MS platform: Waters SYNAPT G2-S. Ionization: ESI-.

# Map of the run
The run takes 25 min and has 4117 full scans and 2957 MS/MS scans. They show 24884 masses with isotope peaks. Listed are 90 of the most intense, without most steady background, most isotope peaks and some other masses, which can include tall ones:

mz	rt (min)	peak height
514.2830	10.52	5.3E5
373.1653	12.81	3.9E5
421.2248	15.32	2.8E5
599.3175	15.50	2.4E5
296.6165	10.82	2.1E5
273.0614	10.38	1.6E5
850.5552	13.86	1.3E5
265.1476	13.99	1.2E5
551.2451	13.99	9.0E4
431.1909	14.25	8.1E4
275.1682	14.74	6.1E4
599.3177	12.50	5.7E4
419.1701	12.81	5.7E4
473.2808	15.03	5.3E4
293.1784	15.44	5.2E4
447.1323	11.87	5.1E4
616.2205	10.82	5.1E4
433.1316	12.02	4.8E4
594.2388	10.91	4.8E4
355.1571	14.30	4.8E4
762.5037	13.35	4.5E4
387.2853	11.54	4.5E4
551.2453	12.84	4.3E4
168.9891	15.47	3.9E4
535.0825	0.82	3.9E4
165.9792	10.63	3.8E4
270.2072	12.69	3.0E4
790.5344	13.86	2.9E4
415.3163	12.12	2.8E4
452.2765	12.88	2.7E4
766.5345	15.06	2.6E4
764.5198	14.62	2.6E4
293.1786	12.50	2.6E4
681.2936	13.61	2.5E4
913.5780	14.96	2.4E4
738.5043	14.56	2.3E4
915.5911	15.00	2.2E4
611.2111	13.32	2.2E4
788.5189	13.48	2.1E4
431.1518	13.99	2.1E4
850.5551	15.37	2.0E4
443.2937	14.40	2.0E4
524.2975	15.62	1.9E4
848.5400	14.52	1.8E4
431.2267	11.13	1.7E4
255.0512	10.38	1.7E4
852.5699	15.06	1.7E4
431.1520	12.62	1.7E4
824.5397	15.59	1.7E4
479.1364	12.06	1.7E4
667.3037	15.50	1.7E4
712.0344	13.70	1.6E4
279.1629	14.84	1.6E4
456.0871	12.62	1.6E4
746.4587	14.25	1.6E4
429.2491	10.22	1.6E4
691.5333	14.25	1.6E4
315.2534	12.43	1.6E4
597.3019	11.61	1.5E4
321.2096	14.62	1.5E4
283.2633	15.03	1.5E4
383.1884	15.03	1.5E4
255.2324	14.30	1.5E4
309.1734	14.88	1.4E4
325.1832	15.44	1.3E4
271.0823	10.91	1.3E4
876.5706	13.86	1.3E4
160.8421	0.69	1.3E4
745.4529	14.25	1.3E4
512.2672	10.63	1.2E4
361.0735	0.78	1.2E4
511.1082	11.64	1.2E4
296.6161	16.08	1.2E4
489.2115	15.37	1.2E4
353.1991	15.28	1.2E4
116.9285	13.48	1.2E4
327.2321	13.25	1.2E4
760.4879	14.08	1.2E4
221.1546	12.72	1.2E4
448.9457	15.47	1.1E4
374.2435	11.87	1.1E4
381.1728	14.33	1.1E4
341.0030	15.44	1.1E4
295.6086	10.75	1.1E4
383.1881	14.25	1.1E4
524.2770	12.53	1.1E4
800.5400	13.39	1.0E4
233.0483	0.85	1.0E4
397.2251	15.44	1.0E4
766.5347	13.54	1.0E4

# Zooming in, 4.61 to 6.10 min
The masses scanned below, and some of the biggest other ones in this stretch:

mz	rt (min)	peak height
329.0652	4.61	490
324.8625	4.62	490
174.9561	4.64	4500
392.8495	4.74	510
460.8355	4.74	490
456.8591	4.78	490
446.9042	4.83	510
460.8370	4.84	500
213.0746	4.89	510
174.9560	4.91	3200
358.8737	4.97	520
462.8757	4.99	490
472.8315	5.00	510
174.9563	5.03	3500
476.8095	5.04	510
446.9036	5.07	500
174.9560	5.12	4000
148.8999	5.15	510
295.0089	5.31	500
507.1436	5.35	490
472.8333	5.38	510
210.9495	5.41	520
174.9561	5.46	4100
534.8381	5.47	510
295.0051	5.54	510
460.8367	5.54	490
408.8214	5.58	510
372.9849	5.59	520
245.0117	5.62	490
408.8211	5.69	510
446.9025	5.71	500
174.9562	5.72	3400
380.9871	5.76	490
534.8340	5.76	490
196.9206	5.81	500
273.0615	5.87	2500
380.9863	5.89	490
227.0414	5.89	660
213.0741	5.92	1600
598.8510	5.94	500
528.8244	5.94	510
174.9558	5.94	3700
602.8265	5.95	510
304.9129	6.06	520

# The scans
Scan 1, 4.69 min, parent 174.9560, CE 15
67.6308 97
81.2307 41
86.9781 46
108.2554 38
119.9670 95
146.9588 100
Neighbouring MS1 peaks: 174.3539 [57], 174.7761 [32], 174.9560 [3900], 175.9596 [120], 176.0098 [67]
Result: Ion formula probably CH5O6P2-. Much of the strong signal is not assigned to this ion.

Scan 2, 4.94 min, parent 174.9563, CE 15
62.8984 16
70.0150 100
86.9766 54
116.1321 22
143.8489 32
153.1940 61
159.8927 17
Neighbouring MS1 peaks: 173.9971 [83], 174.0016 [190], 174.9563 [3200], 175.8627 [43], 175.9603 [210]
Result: Ion formula probably CH5O6P2-. A better scan would help confirm this. Much of the strong signal is not assigned to this ion.

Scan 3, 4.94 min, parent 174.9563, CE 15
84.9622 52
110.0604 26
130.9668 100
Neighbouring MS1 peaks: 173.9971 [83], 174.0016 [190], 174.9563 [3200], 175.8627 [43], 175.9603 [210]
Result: Ion formula probably CH5O6P2-. A better scan would help confirm this.
Fragment ions:
130.9668 H5O4P2- (loss of CO2)

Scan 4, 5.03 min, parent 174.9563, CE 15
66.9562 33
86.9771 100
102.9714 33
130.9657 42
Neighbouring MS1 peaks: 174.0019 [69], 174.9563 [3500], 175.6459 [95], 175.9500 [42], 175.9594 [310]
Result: Likely calcium adduct ion: CaC4H2NO3Na-.

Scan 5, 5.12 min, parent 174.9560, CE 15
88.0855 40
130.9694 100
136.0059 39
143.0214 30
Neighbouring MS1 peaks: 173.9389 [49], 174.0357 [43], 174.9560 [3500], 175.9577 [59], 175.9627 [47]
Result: Ion formula probably CH5O6P2-. Much of the strong signal is not assigned to this ion.

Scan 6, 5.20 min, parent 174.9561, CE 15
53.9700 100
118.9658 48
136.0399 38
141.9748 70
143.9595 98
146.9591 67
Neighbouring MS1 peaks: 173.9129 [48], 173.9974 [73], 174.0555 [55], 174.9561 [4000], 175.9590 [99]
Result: Ion formula probably CH5O6P2-. Much of the strong signal is not assigned to this ion.

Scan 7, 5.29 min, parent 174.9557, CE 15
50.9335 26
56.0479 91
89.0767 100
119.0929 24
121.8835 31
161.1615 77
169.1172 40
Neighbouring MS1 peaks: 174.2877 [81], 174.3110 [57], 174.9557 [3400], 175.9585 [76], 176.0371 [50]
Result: Ion formula probably CH5O6P2-. Much of the strong signal is not assigned to this ion.

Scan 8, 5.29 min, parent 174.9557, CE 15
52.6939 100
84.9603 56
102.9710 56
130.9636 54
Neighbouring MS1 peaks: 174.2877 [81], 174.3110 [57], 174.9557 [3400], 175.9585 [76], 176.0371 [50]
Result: Ion formula probably CH5O6P2-. A better scan would help confirm this. Much of the strong signal is not assigned to this ion.

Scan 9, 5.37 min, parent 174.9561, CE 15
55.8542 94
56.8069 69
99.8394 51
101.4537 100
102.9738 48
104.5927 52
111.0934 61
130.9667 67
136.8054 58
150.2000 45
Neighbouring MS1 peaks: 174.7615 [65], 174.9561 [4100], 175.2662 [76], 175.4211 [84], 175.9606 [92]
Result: Ion formula probably CH5O6P2-. Much of the strong signal is not assigned to this ion.

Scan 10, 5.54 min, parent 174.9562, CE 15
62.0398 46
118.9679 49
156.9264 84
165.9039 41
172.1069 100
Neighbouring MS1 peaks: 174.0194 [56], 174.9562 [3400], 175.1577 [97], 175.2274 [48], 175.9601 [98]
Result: Ion formula probably CH5O6P2-. Much of the strong signal is not assigned to this ion.

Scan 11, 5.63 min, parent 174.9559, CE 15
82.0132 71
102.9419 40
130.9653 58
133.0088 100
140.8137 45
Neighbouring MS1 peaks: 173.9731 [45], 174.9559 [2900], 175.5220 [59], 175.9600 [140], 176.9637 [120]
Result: Ion formula probably CH5O6P2-. Much of the strong signal is not assigned to this ion.

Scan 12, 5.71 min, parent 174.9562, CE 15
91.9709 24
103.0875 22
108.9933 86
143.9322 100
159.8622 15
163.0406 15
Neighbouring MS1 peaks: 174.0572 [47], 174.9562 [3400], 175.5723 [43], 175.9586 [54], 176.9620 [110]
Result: Ion formula probably CH5O6P2-. Much of the strong signal is not assigned to this ion.

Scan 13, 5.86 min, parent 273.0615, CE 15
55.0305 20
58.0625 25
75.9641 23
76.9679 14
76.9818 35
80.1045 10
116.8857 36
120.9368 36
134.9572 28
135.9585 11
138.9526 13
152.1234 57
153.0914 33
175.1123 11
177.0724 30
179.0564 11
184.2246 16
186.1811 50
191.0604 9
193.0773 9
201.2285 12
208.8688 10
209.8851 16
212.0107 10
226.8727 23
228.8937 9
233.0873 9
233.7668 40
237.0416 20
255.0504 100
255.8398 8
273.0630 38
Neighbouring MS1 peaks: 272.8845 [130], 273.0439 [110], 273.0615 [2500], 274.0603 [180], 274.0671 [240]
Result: Losses from the precursor: 2 H2O to 237.0416. No confident formula. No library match.

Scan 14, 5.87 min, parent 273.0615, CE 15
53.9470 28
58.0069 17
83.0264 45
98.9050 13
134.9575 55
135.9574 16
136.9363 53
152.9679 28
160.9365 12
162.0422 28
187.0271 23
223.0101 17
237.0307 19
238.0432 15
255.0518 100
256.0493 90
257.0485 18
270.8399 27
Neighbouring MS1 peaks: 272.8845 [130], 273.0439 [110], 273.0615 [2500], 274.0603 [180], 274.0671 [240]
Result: Ion formula probably C12H9N4O4-. Much of the strong signal is not assigned to this ion.

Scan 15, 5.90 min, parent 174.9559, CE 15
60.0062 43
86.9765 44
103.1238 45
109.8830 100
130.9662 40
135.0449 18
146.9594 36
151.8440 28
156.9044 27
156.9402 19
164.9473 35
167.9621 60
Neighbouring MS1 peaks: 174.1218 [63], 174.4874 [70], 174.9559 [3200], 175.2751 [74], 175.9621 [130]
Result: Ion formula probably CH5O6P2-. Much of the strong signal is not assigned to this ion.

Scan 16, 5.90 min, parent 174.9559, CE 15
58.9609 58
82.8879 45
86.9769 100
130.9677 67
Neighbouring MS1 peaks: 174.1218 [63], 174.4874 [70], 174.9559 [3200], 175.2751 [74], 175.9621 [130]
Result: Ion formula probably CH5O6P2-. A better scan would help confirm this. Much of the strong signal is not assigned to this ion.

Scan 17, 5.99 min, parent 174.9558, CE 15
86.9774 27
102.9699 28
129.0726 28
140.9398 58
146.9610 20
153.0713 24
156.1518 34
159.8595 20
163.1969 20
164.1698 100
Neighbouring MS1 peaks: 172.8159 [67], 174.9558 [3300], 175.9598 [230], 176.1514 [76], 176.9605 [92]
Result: Ion formula probably CH5O6P2-. Much of the strong signal is not assigned to this ion.

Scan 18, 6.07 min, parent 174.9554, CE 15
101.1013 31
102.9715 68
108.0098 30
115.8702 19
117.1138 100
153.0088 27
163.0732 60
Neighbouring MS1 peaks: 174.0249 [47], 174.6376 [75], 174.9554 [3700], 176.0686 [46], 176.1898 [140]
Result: Ion formula probably CH5O6P2-. Much of the strong signal is not assigned to this ion.

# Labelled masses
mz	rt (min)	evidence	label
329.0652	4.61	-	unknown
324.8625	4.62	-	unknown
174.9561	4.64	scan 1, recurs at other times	tentatively CH5O6P2- (the spectrum may be mixed) (perhaps background, or a peak's tail)
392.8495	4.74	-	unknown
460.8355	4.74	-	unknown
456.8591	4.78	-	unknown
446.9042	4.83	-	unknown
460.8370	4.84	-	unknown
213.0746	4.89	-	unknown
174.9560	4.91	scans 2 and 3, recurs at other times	tentatively CH5O6P2- (the spectrum may be mixed) (perhaps background, or a peak's tail)
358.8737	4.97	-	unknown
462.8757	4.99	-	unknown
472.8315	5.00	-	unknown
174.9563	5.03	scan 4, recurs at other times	probably a calcium adduct ion (perhaps background, or a peak's tail)
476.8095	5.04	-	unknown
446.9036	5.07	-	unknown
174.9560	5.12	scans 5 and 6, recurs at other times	tentatively CH5O6P2- (the spectrum may be mixed) (perhaps background, or a peak's tail)
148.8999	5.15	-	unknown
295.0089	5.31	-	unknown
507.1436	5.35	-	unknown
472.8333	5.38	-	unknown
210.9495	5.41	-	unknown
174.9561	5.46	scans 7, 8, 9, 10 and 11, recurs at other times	tentatively CH5O6P2- (the spectrum may be mixed) (perhaps background, or a peak's tail)
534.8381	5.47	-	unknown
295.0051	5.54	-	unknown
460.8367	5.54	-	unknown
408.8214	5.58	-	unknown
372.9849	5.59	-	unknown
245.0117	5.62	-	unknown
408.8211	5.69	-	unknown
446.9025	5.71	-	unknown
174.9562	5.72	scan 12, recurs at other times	tentatively CH5O6P2- (the spectrum may be mixed) (perhaps background, or a peak's tail)
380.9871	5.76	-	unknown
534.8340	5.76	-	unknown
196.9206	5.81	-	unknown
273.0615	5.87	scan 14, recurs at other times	tentatively C12H9N4O4- (the spectrum may be mixed) (perhaps background, or a peak's tail)
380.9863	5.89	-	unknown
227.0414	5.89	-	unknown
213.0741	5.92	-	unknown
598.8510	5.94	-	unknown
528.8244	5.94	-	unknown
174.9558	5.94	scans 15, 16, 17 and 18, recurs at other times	tentatively CH5O6P2- (the spectrum may be mixed) (perhaps background, or a peak's tail)
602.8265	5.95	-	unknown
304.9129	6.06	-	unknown